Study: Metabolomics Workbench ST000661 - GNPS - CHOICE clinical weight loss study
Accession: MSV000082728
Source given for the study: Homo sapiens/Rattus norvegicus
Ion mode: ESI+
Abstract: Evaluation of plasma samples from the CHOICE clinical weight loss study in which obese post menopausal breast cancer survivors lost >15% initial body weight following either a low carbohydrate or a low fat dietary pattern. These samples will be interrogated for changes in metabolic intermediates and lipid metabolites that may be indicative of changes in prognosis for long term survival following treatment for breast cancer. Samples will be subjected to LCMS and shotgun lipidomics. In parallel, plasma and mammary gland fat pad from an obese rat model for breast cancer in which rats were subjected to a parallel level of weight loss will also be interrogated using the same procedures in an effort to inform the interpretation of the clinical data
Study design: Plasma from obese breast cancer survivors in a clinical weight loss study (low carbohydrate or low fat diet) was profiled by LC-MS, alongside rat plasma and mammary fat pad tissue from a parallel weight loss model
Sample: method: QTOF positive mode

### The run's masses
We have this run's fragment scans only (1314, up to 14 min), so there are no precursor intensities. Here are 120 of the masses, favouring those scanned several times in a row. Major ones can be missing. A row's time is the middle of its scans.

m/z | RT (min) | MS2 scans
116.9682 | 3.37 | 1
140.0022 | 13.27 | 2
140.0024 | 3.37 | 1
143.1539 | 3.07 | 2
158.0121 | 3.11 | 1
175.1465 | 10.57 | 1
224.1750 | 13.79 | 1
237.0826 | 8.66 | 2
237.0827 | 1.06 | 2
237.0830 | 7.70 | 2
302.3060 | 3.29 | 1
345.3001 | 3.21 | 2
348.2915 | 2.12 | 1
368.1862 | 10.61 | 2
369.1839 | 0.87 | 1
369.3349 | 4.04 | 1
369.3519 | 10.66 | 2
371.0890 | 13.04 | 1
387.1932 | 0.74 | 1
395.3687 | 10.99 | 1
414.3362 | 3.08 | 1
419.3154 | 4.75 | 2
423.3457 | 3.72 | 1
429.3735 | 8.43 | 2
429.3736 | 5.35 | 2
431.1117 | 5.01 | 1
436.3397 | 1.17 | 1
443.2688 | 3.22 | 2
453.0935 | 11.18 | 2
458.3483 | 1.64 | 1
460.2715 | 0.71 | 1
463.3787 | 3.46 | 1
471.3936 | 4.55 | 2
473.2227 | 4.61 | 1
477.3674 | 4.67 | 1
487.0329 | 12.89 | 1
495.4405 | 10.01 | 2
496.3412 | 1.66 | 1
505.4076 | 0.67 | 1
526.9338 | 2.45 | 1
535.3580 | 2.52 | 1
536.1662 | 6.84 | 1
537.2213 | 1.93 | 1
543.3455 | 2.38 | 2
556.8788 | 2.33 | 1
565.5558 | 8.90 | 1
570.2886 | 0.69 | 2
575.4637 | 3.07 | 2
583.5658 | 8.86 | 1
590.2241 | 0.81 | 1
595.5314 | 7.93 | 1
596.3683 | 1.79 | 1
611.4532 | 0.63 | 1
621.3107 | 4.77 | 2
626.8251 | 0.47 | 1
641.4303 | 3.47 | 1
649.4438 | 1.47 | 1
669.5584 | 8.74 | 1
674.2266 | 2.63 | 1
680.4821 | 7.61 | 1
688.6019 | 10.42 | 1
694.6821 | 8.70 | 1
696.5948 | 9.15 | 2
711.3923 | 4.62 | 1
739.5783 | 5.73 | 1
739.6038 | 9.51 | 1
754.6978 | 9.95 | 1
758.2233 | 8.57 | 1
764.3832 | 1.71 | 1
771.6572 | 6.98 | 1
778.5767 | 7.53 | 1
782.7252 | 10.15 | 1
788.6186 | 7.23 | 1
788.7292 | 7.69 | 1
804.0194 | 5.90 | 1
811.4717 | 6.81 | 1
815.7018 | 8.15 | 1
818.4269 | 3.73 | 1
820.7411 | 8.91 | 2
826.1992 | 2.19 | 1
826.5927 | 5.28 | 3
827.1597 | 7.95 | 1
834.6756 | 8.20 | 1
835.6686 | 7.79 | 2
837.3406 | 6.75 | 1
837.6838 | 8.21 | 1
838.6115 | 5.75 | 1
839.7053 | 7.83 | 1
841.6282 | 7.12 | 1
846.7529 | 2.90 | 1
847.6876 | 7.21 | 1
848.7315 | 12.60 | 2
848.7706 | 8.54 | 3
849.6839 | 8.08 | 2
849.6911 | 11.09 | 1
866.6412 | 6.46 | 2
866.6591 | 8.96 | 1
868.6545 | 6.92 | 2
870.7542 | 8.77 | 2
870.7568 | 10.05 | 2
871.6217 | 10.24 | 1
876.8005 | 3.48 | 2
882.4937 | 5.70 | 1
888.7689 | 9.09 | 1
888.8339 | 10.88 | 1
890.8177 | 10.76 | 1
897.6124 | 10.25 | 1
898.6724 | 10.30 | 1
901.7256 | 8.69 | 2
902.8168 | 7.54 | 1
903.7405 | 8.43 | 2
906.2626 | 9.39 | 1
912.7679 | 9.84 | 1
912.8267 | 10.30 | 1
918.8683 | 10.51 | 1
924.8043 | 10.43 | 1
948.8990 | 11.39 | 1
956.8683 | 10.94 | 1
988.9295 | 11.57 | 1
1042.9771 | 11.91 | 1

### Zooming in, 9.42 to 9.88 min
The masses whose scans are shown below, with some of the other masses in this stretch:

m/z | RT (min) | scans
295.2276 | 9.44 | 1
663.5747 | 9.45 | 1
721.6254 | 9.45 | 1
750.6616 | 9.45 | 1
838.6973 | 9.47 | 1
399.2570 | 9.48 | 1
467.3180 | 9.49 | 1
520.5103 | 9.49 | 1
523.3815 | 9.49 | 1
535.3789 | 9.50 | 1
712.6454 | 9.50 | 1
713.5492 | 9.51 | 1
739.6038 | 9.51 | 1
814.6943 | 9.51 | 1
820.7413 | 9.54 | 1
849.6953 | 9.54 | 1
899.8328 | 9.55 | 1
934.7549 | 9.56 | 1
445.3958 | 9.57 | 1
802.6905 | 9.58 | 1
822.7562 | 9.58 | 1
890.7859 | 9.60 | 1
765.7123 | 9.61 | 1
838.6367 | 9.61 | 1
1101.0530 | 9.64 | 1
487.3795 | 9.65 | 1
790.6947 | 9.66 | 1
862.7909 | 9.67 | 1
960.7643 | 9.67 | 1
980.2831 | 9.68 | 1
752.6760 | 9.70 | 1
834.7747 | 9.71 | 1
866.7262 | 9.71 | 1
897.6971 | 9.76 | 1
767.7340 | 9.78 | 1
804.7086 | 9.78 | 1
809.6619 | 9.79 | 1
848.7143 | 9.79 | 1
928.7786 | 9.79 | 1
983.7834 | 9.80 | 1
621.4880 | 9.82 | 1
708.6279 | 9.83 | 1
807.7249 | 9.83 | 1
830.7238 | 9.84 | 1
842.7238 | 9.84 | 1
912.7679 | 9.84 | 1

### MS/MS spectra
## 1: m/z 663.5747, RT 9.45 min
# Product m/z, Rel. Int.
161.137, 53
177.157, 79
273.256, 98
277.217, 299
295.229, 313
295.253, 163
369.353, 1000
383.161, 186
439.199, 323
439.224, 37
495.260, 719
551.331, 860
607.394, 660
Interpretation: Ion C45H75O3+, likely [M+H]+ of C45H74O3; structure open.

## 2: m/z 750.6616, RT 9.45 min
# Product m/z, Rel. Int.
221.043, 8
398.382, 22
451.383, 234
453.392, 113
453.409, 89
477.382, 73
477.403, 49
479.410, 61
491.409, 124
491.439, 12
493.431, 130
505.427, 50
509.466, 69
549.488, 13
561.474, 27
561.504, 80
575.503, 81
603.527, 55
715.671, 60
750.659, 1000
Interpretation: Ion formula C46H88NO6+; adduct and structure open. A better scan would help confirm this.

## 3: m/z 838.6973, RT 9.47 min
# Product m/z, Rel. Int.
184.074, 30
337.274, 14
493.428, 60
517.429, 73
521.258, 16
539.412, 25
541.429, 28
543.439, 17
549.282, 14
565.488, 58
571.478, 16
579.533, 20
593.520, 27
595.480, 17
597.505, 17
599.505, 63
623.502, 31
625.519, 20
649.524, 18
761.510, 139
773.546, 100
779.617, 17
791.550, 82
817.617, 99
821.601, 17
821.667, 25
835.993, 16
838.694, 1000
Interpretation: Ion formula probably C53H92NO6+. Estimated probability 0.55.
Annotated peaks: 337.274: C21H37O3+; 493.428: C31H57O4+; 539.412: C35H55O4+; 541.429: C35H57O4+; 543.439: C35H59O4+; 565.488: C38H63NO2+•; 579.533: C37H71O4+; 593.520: C40H67NO2+•; 595.480: C35H65NO6+•; 599.505: C39H67O4+; 623.502: C41H67O4+; 625.519: C41H69O4+; 649.524: C43H69O4+ (C10H23NO2 lost); 779.617: C50H83O6+ (C3H9N lost); 821.667: C53H89O6+ (NH3 lost); 838.694: C53H92NO6+ precursor

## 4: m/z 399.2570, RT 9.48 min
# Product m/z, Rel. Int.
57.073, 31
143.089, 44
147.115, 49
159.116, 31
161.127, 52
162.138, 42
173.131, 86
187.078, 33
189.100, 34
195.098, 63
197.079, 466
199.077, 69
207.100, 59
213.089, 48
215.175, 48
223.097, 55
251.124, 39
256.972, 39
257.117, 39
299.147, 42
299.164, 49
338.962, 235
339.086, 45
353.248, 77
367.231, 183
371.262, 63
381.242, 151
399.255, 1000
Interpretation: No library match. No confident formula. Losses from the precursor: CO to 371.262, CH4O to 367.231.

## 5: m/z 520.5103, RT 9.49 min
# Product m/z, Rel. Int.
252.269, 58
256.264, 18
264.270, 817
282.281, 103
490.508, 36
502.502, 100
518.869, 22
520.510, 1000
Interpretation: Fragments are those of a ceramide. Mass fits Cer 18:1;O2/16:0, C34H67NO3, as [M+H-H2O]+.
Annotated peaks: 252.269: C17H34N+; 264.270: C18H34N+; 282.281: C18H36NO+; 502.502: C34H64NO+ (H2O lost); 520.510: C34H66NO2+ precursor

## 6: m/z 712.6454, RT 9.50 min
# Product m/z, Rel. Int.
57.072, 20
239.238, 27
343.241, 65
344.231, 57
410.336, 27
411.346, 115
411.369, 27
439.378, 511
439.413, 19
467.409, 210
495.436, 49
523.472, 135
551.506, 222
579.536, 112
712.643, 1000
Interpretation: [M+NH4]+ of TG 40:0, C43H82O6 (rule-based lipid annotation).
Annotated peaks: 239.238: C16H31O+; 411.346: C25H47O4+; 439.378: C27H51O4+; 467.409: C29H55O4+; 523.472: C33H63O4+ (C10H23NO2 lost); 551.506: C35H67O4+ (C8H19NO2 lost); 579.536: C37H71O4+ (C6H15NO2 lost); 712.643: C43H86NO6+ precursor

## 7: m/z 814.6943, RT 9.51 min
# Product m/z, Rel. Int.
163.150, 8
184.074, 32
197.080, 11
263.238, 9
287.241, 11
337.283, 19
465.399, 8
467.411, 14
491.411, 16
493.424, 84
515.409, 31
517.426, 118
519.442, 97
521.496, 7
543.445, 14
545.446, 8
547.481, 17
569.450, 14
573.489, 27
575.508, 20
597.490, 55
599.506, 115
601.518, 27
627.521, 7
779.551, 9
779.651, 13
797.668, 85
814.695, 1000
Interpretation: [M+NH4]+ of TG 48:5, C51H88O6 (rule-based lipid annotation).
Annotated peaks: 263.238: C18H31O+; 467.411: C29H55O4+; 491.411: C31H55O4+; 493.424: C31H57O4+; 515.409: C33H55O4+; 517.426: C33H57O4+; 519.442: C33H59O4+; 521.496: C34H65O3+; 543.445: C35H59O4+; 573.489: C37H65O4+; 575.508: C37H67O4+; 597.490: C39H65O4+; 599.506: C39H67O4+; 601.518: C39H69O4+; 779.651: C51H87O5+ (H2O + NH3 lost); 797.668: C51H89O6+ (NH3 lost); 814.695: C51H92NO6+ precursor

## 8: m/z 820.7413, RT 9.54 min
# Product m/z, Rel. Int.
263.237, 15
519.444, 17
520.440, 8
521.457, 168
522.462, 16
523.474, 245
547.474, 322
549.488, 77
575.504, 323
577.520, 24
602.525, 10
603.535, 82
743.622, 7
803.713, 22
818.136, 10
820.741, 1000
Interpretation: triacylglycerol; TG 48:2; C51H94O6; [M+NH4]+.
Annotated peaks: 263.237: C18H31O+; 519.444: C33H59O4+; 521.457: C33H61O4+; 523.474: C33H63O4+; 547.474: C35H63O4+; 549.488: C35H65O4+; 575.504: C37H67O4+; 577.520: C37H69O4+; 603.535: C39H71O4+; 803.713: C51H95O6+ (NH3 lost); 820.741: C51H98NO6+ precursor

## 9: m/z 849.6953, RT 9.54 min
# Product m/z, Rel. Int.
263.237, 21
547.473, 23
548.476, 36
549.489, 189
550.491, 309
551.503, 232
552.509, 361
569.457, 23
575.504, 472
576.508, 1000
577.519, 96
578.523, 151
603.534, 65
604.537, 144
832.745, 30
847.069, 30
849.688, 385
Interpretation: Ion formula probably C53H94NaO6+.

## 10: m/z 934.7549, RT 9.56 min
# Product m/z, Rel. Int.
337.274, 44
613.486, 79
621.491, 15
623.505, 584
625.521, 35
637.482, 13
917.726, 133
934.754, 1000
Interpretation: Ion C59H100NO7+, likely [M+NH4]+ of C59H96O7; structure open. Estimated probability 0.88.
Annotated peaks: 337.274: C21H37O3+; 613.486: C39H65O5+; 623.505: C41H67O4+; 625.521: C41H69O4+; 917.726: C59H97O7+ (NH3 lost); 934.754: C59H100NO7+ precursor

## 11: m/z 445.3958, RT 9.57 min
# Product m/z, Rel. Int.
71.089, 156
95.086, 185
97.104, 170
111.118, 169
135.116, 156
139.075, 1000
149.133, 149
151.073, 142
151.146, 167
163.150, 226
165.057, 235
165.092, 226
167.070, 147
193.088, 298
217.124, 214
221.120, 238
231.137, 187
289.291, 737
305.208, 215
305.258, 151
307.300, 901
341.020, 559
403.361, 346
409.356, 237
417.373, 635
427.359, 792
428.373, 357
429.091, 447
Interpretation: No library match. No confident formula. Low-mass fragments fit 149.133 C11H17+, 111.118 C8H15+, 95.086 C7H11+.

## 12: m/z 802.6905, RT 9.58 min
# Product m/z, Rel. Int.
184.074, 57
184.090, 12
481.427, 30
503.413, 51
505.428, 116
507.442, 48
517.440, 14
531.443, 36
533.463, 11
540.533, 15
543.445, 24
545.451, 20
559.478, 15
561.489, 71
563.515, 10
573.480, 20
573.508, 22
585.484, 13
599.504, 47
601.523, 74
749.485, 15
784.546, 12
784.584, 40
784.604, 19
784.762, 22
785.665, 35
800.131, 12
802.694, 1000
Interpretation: [M+NH4]+ of TG 47:4, C50H88O6 (rule-based lipid annotation).
Annotated peaks: 481.427: C30H57O4+; 503.413: C32H55O4+; 505.428: C32H57O4+; 507.442: C32H59O4+; 531.443: C34H59O4+; 540.533: C34H70NO3+; 543.445: C35H59O4+; 561.489: C36H65O4+; 573.480: C36H63NO4+•; 573.508: C34H69O6+; 599.504: C39H67O4+; 601.523: C39H69O4+; 785.665: C50H89O6+ (NH3 lost); 802.694: C50H92NO6+ precursor

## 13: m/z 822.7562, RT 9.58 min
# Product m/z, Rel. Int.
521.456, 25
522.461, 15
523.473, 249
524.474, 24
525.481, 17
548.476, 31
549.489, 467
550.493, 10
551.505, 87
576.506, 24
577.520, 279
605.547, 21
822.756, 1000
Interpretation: Level 3: TG 48:1 | C51H96O6 | [M+NH4]+.
Annotated peaks: 521.456: C33H61O4+; 523.473: C33H63O4+; 549.489: C35H65O4+; 551.505: C35H67O4+; 577.520: C37H69O4+; 822.756: C51H100NO6+ precursor

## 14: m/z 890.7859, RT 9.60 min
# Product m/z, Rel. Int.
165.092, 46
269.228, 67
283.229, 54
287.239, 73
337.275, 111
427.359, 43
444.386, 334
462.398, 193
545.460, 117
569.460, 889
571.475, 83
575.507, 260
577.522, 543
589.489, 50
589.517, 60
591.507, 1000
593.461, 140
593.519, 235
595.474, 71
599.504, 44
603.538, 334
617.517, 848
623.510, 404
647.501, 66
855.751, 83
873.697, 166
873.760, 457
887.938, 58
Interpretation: Ion formula probably C55H104NO7+. A better scan would help confirm this. Estimated probability 0.86.
Annotated peaks: 165.092: C10H13O2+; 269.228: C20H29+; 283.229: C17H31O3+; 287.239: C20H31O+; 337.275: C21H37O3+; 427.359: C29H47O2+; 444.386: C29H50NO2+; 462.398: C29H52NO3+; 545.460: C35H61O4+; 575.507: C37H67O4+; 577.522: C37H69O4+; 589.517: C38H69O4+; 593.519: C37H69O5+; 603.538: C39H71O4+; 617.517: C39H69O5+; 623.510: C37H69NO6+•; 855.751: C55H99O6+ (H2O + NH3 lost); 873.760: C55H101O7+ (NH3 lost)

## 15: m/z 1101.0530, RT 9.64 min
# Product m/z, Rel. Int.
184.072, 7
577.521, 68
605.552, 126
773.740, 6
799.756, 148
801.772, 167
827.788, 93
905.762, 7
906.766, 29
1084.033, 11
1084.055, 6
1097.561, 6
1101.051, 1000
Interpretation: Ion formula probably C71H138NO6+.
Annotated peaks: 799.756: C53H99O4+; 801.772: C53H101O4+; 827.788: C55H103O4+; 1084.033: C71H135O6+ (NH3 lost); 1101.051: C71H138NO6+ precursor

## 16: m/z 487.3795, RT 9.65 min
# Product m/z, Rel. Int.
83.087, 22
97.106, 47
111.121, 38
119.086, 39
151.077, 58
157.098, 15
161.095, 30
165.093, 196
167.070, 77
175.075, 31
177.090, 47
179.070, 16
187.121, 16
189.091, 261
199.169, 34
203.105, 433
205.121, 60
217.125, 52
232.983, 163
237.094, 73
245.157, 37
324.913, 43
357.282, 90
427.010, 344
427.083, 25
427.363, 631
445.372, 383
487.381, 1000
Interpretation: Ion formula C31H51O4+; adduct and structure open. A better scan would help confirm this.

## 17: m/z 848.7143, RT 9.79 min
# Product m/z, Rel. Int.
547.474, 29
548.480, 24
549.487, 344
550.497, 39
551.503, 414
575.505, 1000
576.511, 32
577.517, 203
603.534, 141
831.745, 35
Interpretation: Ion formula probably C55H94NO5+. This ion alone may not settle the call. Estimated probability 0.59.
Annotated peaks: 549.487: C35H65O4+; 551.503: C35H67O4+; 575.505: C37H67O4+; 577.517: C37H69O4+; 603.534: C39H71O4+

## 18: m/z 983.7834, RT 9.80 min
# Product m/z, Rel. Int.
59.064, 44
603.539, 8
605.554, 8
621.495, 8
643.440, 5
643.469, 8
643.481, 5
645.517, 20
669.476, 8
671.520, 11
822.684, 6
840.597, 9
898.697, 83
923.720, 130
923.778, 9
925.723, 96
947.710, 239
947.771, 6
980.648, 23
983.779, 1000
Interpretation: Ion formula probably C63H103N2O6+. This ion alone may not settle the call. Estimated probability 0.66.
Annotated peaks: 671.520: C44H67N2O3+; 898.697: C58H92NO6+ (C5H11N lost); 925.723: C60H95NO6+•; 983.779: C63H103N2O6+ precursor

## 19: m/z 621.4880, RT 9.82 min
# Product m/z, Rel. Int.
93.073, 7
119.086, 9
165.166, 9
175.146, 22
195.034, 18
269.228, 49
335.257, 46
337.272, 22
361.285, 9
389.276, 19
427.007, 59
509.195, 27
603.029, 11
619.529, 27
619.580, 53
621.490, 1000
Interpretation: Ion formula probably C41H65O4+.

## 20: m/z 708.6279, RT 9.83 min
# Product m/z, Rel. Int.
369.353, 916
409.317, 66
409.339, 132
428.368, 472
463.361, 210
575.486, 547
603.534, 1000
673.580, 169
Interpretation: Ion formula C47H82NO3+; adduct and structure open. A better scan would help confirm this.

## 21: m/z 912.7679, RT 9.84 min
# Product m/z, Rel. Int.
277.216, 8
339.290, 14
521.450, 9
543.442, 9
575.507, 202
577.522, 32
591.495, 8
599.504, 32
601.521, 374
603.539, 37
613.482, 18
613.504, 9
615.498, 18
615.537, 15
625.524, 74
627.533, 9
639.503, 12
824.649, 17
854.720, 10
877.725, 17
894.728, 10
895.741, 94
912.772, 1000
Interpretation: Ion formula probably C57H102NO7+.
Annotated peaks: 575.507: C37H67O4+; 577.522: C37H69O4+; 599.504: C39H67O4+; 601.521: C39H69O4+; 613.482: C39H65O5+; 615.498: C39H67O5+; 615.537: C40H71O4+; 625.524: C41H69O4+; 877.725: C57H97O6+ (H2O + NH3 lost); 895.741: C57H99O7+ (NH3 lost); 912.772: C57H102NO7+ precursor

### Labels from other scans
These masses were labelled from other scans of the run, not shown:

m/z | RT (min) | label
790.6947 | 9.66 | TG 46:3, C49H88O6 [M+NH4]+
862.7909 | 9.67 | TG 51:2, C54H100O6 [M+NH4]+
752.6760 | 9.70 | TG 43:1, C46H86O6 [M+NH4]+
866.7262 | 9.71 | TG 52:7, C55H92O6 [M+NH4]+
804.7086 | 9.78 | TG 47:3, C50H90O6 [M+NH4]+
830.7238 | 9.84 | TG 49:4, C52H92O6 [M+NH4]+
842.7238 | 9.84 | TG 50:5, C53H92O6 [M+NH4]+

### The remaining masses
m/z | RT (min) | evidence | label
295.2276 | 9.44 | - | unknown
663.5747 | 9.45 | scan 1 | probably C45H74O3 [M+H]+
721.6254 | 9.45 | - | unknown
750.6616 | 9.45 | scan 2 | probably C46H88NO6+
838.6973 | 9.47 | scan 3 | tentatively C53H92NO6+
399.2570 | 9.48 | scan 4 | unknown
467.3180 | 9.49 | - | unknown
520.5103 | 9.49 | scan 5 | Cer 18:1;O2/16:0, C34H67NO3 [M+H-H2O]+
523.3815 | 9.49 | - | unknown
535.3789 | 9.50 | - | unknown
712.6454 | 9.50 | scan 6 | TG 40:0, C43H82O6 [M+NH4]+
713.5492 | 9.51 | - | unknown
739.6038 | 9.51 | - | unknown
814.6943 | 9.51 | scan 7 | TG 48:5, C51H88O6 [M+NH4]+
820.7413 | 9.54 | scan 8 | TG 48:2, C51H94O6 [M+NH4]+
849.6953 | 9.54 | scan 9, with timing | tentatively C53H94NaO6+, though it may just be [M+2Na-H]+ of the molecule that gives 822.7562 (TG 48:1)
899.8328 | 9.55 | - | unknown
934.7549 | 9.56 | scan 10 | probably C59H96O7 [M+NH4]+
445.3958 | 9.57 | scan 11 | unknown
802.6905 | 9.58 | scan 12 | TG 47:4, C50H88O6 [M+NH4]+
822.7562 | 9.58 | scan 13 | TG 48:1, C51H96O6 [M+NH4]+
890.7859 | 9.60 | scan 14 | tentatively C55H104NO7+
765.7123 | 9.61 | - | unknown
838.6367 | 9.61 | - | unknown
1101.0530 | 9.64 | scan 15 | tentatively C71H138NO6+
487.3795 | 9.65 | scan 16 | probably C31H51O4+
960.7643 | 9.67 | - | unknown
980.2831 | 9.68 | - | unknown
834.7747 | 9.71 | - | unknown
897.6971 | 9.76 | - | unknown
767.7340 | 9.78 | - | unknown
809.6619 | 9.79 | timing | probably [M+Na]+ of the molecule that gives 804.7086 (TG 47:3)
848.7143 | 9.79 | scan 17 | tentatively C55H94NO5+
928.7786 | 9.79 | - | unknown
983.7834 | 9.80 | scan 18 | tentatively C63H103N2O6+
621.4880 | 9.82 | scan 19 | tentatively C41H65O4+
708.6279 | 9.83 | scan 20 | probably C47H82NO3+
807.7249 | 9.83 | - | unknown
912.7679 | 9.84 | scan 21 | tentatively C57H102NO7+

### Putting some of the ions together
- At 9.78 min, 2 masses probably come from one molecule, TG 47:3 (C50H90O6): 804.7086 [M+NH4]+ and 809.6619 [M+Na]+.